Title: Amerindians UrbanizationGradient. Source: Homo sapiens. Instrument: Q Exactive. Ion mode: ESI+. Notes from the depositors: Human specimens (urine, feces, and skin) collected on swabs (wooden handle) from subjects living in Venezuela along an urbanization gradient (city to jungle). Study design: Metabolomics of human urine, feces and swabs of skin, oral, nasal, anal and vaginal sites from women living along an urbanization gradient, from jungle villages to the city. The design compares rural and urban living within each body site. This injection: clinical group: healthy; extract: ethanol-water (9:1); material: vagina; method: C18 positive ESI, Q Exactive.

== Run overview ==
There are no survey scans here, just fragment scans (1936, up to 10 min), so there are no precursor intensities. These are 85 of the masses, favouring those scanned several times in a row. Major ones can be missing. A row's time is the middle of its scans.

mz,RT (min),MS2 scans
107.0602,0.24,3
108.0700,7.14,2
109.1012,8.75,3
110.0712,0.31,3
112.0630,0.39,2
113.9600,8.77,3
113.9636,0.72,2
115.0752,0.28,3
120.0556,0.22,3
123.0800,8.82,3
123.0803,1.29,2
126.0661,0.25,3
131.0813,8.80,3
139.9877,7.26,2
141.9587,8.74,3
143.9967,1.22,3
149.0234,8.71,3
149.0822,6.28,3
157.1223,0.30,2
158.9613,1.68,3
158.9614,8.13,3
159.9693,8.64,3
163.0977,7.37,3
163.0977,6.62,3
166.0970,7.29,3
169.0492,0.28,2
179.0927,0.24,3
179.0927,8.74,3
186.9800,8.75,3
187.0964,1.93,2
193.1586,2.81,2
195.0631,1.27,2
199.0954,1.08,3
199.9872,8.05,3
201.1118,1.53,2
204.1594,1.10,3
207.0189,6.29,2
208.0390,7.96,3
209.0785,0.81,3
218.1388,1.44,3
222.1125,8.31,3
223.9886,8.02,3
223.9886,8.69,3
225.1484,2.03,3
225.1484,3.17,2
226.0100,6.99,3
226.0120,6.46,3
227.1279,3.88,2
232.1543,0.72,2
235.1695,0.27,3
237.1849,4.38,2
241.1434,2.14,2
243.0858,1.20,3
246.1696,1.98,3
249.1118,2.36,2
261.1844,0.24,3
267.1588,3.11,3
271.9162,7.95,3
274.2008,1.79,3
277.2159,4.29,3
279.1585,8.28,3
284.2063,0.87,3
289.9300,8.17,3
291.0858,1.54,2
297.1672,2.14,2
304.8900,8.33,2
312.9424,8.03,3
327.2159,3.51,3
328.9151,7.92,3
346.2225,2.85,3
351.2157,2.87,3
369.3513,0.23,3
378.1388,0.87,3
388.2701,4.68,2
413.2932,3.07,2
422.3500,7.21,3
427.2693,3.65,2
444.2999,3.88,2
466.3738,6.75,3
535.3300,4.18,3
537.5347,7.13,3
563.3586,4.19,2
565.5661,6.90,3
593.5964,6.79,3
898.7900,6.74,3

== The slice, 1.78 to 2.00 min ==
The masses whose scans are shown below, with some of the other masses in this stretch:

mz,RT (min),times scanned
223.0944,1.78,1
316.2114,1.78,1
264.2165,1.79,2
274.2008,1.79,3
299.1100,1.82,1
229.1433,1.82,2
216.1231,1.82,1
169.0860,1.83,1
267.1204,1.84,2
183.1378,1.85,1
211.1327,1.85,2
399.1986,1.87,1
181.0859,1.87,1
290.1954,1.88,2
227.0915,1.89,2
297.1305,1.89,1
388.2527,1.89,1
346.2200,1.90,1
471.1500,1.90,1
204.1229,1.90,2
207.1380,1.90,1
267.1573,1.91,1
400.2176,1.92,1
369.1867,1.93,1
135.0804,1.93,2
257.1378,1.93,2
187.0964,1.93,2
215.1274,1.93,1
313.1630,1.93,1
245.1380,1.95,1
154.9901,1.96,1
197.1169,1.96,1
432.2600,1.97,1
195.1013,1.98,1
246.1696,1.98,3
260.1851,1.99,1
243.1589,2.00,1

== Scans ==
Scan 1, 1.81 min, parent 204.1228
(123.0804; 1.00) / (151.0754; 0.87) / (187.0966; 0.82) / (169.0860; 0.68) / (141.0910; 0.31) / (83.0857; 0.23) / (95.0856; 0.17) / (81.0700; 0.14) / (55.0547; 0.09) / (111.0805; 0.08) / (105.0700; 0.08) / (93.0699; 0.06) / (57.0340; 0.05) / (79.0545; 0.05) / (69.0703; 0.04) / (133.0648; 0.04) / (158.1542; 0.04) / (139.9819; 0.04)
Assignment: Likely formula C9H14O4 ([M+NH4]+, ion C9H18NO4+).
Assigned peaks: 187.0966 C9H15O4+ (loss of NH3) | 169.0860 C9H13O3+ (loss of H2O + NH3) | 151.0754 C9H11O2+ (loss of 2 H2O + NH3) | 141.0910 C8H13O2+ (loss of CH5NO2) | 133.0648 C9H9O+ | 111.0805 C7H11O+ (loss of C2H7NO3) | 105.0700 C8H9+ | 95.0856 C7H11+ | 93.0699 C7H9+ | 83.0857 C6H11+ | 81.0700 C6H9+ | 79.0545 C6H7+ | 69.0703 C5H9+ | 57.0340 C3H5O+ | 55.0547 C4H7+

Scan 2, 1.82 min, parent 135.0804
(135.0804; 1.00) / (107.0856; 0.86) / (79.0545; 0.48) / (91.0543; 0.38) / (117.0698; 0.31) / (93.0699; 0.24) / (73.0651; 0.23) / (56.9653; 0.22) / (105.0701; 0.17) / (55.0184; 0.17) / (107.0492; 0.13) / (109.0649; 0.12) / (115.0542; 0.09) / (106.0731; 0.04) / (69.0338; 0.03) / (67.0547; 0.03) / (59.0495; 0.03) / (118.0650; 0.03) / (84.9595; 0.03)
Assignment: Ion formula C9H11O+; adduct and structure open.
Assigned peaks: 117.0698 C9H9+ (loss of H2O) | 109.0649 C7H9O+ (loss of C2H2) | 107.0856 C8H11+ (loss of CO) | 107.0492 C7H7O+ (loss of C2H4) | 105.0701 C8H9+ (loss of CH2O) | 93.0699 C7H9+ (loss of C2H2O) | 91.0543 C7H7+ (loss of C2H4O) | 79.0545 C6H7+ (loss of C3H4O) | 55.0184 C3H3O+ (loss of C6H8)

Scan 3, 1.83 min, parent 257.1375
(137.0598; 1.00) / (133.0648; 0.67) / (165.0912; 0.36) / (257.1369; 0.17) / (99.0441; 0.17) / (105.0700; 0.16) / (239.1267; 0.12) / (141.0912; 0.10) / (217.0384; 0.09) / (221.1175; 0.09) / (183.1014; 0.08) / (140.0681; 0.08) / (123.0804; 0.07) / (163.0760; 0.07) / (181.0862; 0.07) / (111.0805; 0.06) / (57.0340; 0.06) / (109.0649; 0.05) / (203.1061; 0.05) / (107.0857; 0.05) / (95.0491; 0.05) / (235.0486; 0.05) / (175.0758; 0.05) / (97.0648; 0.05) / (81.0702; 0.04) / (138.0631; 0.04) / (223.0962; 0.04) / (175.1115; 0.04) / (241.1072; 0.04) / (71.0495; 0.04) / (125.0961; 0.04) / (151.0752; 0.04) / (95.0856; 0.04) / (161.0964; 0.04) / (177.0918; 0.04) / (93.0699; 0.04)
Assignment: Likely formula C13H20O5 ([M+H]+, ion C13H21O5+).
Assigned peaks: 257.1369 C13H21O5+ (precursor) | 239.1267 C13H19O4+ (loss of H2O) | 223.0962 C12H15O4+ | 221.1175 C13H17O3+ (loss of 2 H2O) | 203.1061 C13H15O2+ (loss of 3 H2O) | 183.1014 C10H15O3+ (loss of C3H6O2) | 181.0862 C10H13O3+ (loss of C3H8O2) | 175.1115 C12H15O+ | 175.0758 C11H11O2+ | 165.0912 C10H13O2+ (loss of C3H8O3) | 163.0760 C10H11O2+ | 141.0912 C8H13O2+ | 137.0598 C8H9O2+ | 133.0648 C9H9O+ | 111.0805 C7H11O+ | 109.0649 C7H9O+ | 107.0857 C8H11+ | 105.0700 C8H9+ | 99.0441 C5H7O2+ | 97.0648 C6H9O+ | 95.0491 C6H7O+ | 81.0702 C6H9+ | 57.0340 C3H5O+
Ranked candidates for C13H20O5 [M+H]+: 2-[4-(3-Hydroxypropyl)-2-methoxyphenoxy]-1,3-propanediol, COc1cc(CCCO)ccc1OC(CO)CO 0.17 | not listed 0.83

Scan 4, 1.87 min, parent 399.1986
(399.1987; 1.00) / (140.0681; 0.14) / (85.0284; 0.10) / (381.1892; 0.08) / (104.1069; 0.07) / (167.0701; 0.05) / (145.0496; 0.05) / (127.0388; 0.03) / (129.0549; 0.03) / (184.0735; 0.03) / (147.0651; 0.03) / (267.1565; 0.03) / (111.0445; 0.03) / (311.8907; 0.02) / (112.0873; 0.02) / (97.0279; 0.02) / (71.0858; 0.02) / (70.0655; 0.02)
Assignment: Mass differences fit H2O to 381.1892, C5H8O4 to 267.1565. Small ions: 111.0445 C6H7O2+, 104.1069 C5H14NO+, 85.0284 C4H5O2+, 71.0858 C5H11+, 70.0655 C4H8N+. Commonly read as 104.1069 (choline), though other structures fit.

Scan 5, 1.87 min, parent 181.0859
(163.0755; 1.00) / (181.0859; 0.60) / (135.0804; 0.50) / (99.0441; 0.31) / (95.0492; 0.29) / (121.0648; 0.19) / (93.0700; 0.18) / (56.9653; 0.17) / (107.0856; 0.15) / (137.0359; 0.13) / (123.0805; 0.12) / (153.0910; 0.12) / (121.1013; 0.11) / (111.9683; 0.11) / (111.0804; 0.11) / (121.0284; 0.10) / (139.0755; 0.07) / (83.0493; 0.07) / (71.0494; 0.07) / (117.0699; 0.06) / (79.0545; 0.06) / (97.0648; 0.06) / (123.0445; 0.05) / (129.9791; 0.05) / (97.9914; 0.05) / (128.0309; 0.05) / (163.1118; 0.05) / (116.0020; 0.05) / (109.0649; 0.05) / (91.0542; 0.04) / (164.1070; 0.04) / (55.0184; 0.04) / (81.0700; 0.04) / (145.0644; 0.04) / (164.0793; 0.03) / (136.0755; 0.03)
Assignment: Ion formula C10H13O3+; adduct and structure open.
Assigned peaks: 181.0859 C10H13O3+ (precursor) | 163.0755 C10H11O2+ (loss of H2O) | 153.0910 C9H13O2+ (loss of CO) | 139.0755 C8H11O2+ (loss of C2H2O) | 123.0445 C7H7O2+ (loss of C3H6O) | 121.0648 C8H9O+ (loss of C2H4O2) | 121.0284 C7H5O2+ (loss of C3H8O) | 117.0699 C9H9+ (loss of CH2O2 + H2O) | 111.0804 C7H11O+ (loss of C3H2O2) | 109.0649 C7H9O+ (loss of C3H4O2) | 107.0856 C8H11+ (loss of C2H2O3) | 99.0441 C5H7O2+ (loss of C5H6O) | 97.0648 C6H9O+ (loss of C4H4O2) | 95.0492 C6H7O+ (loss of C4H6O2) | 93.0700 C7H9+ (loss of C3H4O3) | 91.0542 C7H7+ (loss of C3H6O3) | 83.0493 C5H7O+ (loss of C5H6O2) | 79.0545 C6H7+ | 71.0494 C4H7O+

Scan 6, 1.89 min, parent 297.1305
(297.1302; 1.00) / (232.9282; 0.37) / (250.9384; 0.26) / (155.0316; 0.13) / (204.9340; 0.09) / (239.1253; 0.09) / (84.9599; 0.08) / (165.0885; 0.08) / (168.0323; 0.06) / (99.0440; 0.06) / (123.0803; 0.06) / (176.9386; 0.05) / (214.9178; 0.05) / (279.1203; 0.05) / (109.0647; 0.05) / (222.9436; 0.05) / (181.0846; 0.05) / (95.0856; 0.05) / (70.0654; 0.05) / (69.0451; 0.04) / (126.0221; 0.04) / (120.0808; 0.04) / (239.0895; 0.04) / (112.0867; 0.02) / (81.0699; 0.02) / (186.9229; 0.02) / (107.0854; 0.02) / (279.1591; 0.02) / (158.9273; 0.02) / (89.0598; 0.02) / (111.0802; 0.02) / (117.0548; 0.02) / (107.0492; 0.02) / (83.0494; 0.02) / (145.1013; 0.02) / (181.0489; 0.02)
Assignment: Mass differences fit H2O to 279.1203, C5H8O4 to 165.0885. Small ions: 120.0808 C8H10N+, 117.0548 C5H9O3+, 107.0854 C8H11+, 95.0856 C7H11+, 89.0598 C4H9O2+, 81.0699 C6H9+, 70.0654 C4H8N+, 69.0451 C3H5N2+.

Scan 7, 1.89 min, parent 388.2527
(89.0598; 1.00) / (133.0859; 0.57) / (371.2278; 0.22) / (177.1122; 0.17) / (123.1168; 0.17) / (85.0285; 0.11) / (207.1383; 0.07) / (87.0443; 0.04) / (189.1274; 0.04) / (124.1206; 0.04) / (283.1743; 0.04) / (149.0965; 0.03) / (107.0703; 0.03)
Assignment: Likely Octaethylene glycol, OCCOCCOCCOCCOCCOCCOCCOCCO (C16H34O9, [M+NH4]+).
Assigned peaks: 371.2278 C16H35O9+ (loss of NH3) | 207.1383 C13H19O2+ | 177.1122 C8H17O4+ from *CCOCCOCCOCCO | 123.1168 C9H15+ | 89.0598 C4H9O2+ from *CCOCCO | 87.0443 C4H7O2+ | 85.0285 C4H5O2+
Ranked candidates for C16H34O9 [M+NH4]+: Octaethylene glycol, OCCOCCOCCOCCOCCOCCOCCOCCO 0.73 | not listed 0.27

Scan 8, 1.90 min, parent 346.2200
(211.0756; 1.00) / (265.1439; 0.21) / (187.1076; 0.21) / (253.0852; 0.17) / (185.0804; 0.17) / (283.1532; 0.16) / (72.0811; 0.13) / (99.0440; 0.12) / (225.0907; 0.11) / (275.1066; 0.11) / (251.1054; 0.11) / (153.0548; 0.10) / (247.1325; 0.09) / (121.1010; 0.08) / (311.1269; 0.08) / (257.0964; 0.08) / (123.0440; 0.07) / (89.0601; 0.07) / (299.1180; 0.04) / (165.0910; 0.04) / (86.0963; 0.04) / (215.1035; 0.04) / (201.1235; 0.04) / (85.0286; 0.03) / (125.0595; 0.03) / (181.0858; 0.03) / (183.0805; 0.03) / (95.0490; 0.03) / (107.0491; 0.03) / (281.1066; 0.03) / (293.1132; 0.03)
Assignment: Tentative composition C17H32NO6+. A better scan would help confirm this. Some main peaks are unassigned, so the spectrum may be mixed.

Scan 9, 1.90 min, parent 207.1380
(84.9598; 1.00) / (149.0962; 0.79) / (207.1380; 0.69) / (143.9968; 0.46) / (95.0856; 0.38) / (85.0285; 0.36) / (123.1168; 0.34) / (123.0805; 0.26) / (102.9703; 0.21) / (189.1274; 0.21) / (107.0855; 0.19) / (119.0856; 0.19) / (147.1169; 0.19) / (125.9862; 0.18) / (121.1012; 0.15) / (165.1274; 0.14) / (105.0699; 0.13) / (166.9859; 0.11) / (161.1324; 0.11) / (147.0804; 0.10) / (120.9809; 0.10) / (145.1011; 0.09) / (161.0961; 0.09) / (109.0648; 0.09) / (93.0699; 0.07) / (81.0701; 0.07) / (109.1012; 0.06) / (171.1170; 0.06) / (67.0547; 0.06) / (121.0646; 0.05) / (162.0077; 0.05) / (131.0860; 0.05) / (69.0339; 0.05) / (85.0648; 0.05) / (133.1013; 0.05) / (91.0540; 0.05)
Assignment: Ion formula C13H19O2+; adduct and structure open.
Assigned peaks: 207.1380 C13H19O2+ (precursor) | 189.1274 C13H17O+ (loss of H2O) | 171.1170 C13H15+ (loss of 2 H2O) | 165.1274 C11H17O+ (loss of C2H2O) | 161.1324 C12H17+ (loss of CH2O2) | 161.0961 C11H13O+ (loss of C2H6O) | 149.0962 C10H13O+ (loss of C3H6O) | 147.1169 C11H15+ (loss of C2H4O2) | 147.0804 C10H11O+ (loss of C3H8O) | 145.1011 C11H13+ (loss of C2H6O2) | 131.0860 C10H11+ (loss of C3H8O2) | 123.1168 C9H15+ (loss of C4H4O2) | 121.0646 C8H9O+ (loss of C5H10O) | 119.0856 C9H11+ (loss of C4H8O2) | 109.1012 C8H13+ (loss of C5H6O2) | 109.0648 C7H9O+ (loss of C6H10O) | 107.0855 C8H11+ | 105.0699 C8H9+ | 95.0856 C7H11+ | 93.0699 C7H9+ | 91.0540 C7H7+ | 85.0648 C5H9O+ | 85.0285 C4H5O2+ | 81.0701 C6H9+ | 69.0339 C4H5O+ | 67.0547 C5H7+

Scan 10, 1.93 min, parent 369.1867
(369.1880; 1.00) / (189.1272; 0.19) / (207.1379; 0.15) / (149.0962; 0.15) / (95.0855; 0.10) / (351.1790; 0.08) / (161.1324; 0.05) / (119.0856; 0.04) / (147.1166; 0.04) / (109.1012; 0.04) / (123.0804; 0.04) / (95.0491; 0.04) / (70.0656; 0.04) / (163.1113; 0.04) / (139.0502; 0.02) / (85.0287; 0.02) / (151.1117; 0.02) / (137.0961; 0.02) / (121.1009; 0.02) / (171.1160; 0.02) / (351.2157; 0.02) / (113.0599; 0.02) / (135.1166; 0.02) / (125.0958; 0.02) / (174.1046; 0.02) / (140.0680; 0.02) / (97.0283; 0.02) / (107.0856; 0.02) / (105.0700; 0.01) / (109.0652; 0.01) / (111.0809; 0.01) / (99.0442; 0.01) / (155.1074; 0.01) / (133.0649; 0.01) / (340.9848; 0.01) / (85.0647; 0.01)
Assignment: Tentative formulas, best first: C14H29N2O9+ 0.65. Top candidate: [M+H]+ of C14H28N2O9. Assuming C14H29N2O9+: fragment formulas: 207.1379 C13H19O2+, 189.1272 C13H17O+, 171.1160 C13H15+, 163.1113 C11H15O+, 161.1324 C12H17+, 155.1074 C9H15O2+, 151.1117 C10H15O+, 149.0962 C10H13O+, 147.1166 C11H15+, 139.0502 C6H7N2O2+, 137.0961 C9H13O+, 135.1166 C10H15+, 133.0649 C9H9O+, 119.0856 C9H11+, 113.0599 C6H9O2+, 111.0809 C7H11O+, 109.1012 C8H13+, 109.0652 C7H9O+, 107.0856 C8H11+, 105.0700 C8H9+, 99.0442 C5H7O2+, 97.0283 C5H5O2+, 95.0855 C7H11+, 95.0491 C6H7O+, 85.0647 C5H9O+, 85.0287 C4H5O2+, 70.0656 C4H8N+.

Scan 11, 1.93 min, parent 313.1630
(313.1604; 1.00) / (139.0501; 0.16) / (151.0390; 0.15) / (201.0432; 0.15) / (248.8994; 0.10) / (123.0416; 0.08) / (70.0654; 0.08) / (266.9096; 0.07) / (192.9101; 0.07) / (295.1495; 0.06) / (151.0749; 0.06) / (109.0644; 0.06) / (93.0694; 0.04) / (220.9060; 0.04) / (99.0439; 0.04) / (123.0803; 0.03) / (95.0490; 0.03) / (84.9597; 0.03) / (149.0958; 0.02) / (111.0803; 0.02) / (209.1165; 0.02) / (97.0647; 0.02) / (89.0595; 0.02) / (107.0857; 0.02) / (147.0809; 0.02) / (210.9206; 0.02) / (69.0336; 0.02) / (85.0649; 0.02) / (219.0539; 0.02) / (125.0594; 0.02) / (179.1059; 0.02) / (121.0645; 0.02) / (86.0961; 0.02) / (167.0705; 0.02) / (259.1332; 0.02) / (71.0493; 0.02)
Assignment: Small ions: 139.0501 C6H7N2O2+, 107.0857 C8H11+, 93.0694 C7H9+, 89.0595 C4H9O2+, 86.0961 C5H12N+, 70.0654 C4H8N+. Commonly read as 70.0654 (proline immonium), though other structures fit.

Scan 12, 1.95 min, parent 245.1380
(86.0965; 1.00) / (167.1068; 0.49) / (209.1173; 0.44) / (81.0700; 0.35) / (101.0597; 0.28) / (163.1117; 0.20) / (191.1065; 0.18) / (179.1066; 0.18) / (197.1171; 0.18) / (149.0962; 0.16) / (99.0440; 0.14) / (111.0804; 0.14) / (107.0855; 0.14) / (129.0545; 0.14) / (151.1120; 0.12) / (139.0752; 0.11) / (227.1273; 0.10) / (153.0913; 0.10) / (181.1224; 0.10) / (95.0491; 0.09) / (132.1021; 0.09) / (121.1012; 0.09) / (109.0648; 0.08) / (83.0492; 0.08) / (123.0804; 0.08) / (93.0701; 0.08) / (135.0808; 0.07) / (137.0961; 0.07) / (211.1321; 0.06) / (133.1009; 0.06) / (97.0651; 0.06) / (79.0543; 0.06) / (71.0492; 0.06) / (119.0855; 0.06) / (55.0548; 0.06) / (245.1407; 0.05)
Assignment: Mass differences fit H2O to 227.1273, 2 H2O to 209.1173, 3 H2O to 191.1065. Small ions: 107.0855 C8H11+, 93.0701 C7H9+, 86.0965 C5H12N+, 81.0700 C6H9+, 79.0543 C6H7+, 55.0548 C4H7+. Commonly read as 86.0965 (leucine or isoleucine immonium), though other structures fit.

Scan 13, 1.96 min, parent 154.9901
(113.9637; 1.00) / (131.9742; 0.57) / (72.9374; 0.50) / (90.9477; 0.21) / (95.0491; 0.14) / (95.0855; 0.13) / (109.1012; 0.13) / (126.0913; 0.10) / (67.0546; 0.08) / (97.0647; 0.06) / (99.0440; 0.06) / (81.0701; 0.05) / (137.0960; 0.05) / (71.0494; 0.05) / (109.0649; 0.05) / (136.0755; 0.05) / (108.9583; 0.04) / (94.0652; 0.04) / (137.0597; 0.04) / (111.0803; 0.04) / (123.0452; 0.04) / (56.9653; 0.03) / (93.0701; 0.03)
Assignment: Likely iron adduct ion: FeC4H7N2O+.

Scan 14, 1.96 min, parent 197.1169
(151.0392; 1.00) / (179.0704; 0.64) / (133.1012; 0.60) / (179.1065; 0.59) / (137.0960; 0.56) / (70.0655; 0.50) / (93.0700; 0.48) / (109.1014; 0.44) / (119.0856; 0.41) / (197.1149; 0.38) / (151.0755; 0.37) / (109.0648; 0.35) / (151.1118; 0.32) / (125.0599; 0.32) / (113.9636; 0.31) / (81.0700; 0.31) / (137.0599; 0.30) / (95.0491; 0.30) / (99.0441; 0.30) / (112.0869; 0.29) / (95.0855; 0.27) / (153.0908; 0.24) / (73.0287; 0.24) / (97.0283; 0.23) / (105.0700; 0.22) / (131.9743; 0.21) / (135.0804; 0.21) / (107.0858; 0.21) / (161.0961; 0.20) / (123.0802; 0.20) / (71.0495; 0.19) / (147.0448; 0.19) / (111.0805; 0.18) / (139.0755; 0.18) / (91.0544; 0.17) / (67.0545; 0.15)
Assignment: Mass differences fit H2O to 179.1065, CH2O2 to 151.1118, C2H6O to 151.0755, C2H4O2 to 137.0960. Small ions: 119.0856 C9H11+, 109.1014 C8H13+, 107.0858 C8H11+, 105.0700 C8H9+, 95.0855 C7H11+, 93.0700 C7H9+, 91.0544 C7H7+, 81.0700 C6H9+, 73.0287 C3H5O2+, 71.0495 C4H7O+, 67.0545 C5H7+. Commonly read as 91.0544 (benzyl or tropylium), though other structures fit.

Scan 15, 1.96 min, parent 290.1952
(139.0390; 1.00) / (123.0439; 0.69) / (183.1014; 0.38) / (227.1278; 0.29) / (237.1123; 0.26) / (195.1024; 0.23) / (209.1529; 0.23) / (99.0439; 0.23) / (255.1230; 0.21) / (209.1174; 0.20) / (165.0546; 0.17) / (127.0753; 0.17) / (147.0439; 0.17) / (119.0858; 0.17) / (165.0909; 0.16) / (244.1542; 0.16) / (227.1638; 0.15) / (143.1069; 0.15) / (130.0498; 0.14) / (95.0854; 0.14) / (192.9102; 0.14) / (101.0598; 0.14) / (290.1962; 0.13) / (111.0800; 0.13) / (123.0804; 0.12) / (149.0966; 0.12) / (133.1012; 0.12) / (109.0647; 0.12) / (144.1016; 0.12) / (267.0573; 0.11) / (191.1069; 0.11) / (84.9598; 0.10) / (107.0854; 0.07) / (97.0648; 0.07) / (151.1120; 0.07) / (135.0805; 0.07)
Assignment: Tentative composition C14H28NO5+. A better scan would help confirm this.
Assigned peaks: 290.1962 C14H28NO5+ (precursor) | 244.1542 C12H22NO4+ (loss of C2H6O) | 227.1638 C13H23O3+ (loss of CH5NO2) | 227.1278 C12H19O4+ | 209.1529 C13H21O2+ | 209.1174 C12H17O3+ | 195.1024 C11H15O3+ | 191.1069 C12H15O2+ | 151.1120 C10H15O+ | 149.0966 C10H13O+ | 147.0439 C9H7O2+ | 144.1016 C7H14NO2+ | 143.1069 C8H15O2+ | 139.0390 C7H7O3+ | 130.0498 C5H8NO3+ | 127.0753 C7H11O2+ | 123.0439 C7H7O2+ | 119.0858 C9H11+ | 111.0800 C7H11O+ | 109.0647 C7H9O+ | 107.0854 C8H11+ | 101.0598 C5H9O2+ | 99.0439 C5H7O2+ | 97.0648 C6H9O+ | 95.0854 C7H11+

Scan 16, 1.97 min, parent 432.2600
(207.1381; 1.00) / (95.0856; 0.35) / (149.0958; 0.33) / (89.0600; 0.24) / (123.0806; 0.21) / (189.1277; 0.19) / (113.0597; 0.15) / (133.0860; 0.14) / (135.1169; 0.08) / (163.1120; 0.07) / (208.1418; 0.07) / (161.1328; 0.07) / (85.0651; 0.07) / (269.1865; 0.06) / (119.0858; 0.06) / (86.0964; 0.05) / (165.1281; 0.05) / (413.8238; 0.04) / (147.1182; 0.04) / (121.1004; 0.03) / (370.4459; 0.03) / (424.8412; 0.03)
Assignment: Likely formula C21H34O8 ([M+NH4]+, ion C21H38NO8+).
Assigned peaks: 207.1381 C13H19O2+ | 189.1277 C13H17O+ | 165.1281 C11H17O+ | 163.1120 C11H15O+ | 161.1328 C12H17+ | 149.0958 C10H13O+ | 135.1169 C10H15+ | 119.0858 C9H11+ | 113.0597 C6H9O2+ | 95.0856 C7H11+ | 89.0600 C4H9O2+ | 85.0651 C5H9O+

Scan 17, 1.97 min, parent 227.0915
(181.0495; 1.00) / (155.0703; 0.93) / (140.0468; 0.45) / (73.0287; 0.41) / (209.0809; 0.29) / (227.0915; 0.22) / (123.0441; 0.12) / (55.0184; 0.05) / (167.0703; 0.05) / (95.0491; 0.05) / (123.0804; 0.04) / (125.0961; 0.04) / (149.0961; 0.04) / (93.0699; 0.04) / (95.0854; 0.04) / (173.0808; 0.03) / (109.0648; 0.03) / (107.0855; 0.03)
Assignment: Likely formula C11H14O5 ([M+H]+, ion C11H15O5+). Class: Organooxygen compounds.
Assigned peaks: 227.0915 C11H15O5+ (precursor) | 209.0809 C11H13O4+ (loss of H2O) | 181.0495 C9H9O4+ (loss of C2H6O) | 167.0703 C9H11O3+ (loss of C2H4O2) | 155.0703 C8H11O3+ (loss of C3H4O2) | 140.0468 C7H8O3+• | 123.0441 C7H7O2+ | 95.0491 C6H7O+ | 73.0287 C3H5O2+ | 55.0184 C3H3O+
Ranked candidates for C11H14O5 [M+H]+: COc1cc(C(=O)CCO)cc(OC)c1O 0.44 | COc1cc(C(=O)CCO)cc(CO)c1O 0.03 | not listed 0.53

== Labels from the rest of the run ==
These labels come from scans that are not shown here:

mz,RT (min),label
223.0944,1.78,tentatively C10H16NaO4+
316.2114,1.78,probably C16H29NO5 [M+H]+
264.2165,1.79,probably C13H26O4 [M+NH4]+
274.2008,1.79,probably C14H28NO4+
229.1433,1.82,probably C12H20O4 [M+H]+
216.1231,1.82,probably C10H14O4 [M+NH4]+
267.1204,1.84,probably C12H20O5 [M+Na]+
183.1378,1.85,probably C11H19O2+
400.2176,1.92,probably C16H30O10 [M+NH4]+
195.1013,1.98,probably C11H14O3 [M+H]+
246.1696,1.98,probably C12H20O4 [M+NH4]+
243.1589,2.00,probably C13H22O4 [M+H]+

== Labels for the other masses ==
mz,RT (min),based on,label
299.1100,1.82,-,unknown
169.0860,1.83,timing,probably [M+H-H2O]+ of the molecule that gives 204.1229 (C9H14O4)
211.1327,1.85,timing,probably [M+H-H2O]+ of the molecule that gives 229.1433 (C12H20O4)
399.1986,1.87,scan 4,unknown
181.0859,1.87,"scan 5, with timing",probably [M+H-H2O]+ of the molecule that gives 216.1231 (C10H14O4)
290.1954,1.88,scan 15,tentatively C14H28NO5+
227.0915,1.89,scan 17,probably C11H14O5 [M+H]+
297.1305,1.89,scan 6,unknown
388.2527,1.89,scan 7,"likely Octaethylene glycol, C16H34O9 [M+NH4]+, usually a lab contaminant"
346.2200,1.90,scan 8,tentatively C17H32NO6+ (the spectrum may be mixed)
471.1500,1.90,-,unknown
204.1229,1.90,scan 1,probably C9H14O4 [M+NH4]+
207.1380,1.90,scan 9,C13H19O2+
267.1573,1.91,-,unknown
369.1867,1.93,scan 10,unknown
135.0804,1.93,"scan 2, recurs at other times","C9H11O+ (perhaps background, or a peak's tail)"
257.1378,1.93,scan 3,probably C13H20O5 [M+H]+
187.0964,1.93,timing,probably [M+H]+ of the molecule that gives 204.1229 (C9H14O4)
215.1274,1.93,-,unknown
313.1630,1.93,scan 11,unknown
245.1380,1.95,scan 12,unknown
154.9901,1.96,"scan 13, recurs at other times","probably an iron adduct ion (perhaps background, or a peak's tail)"
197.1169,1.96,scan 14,unknown
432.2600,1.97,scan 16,probably C21H34O8 [M+NH4]+
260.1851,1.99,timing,probably [M+NH4]+ of the molecule that gives 243.1589 (C13H22O4)

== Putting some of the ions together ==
- At 1.82 min, 2 masses probably come from one molecule, C12H20O4: 229.1433 [M+H]+ and 211.1327 [M+H-H2O]+.
- At 1.82 min, 2 masses probably come from one molecule, C10H14O4: 216.1231 [M+NH4]+ and 181.0859 [M+H-H2O]+.
- At 1.90 min, 3 masses probably come from one molecule, C9H14O4: 204.1229 [M+NH4]+, 187.0964 [M+H]+ and 169.0860 [M+H-H2O]+.
- At 2.00 min, 2 masses probably come from one molecule, C13H22O4: 243.1589 [M+H]+ and 260.1851 [M+NH4]+.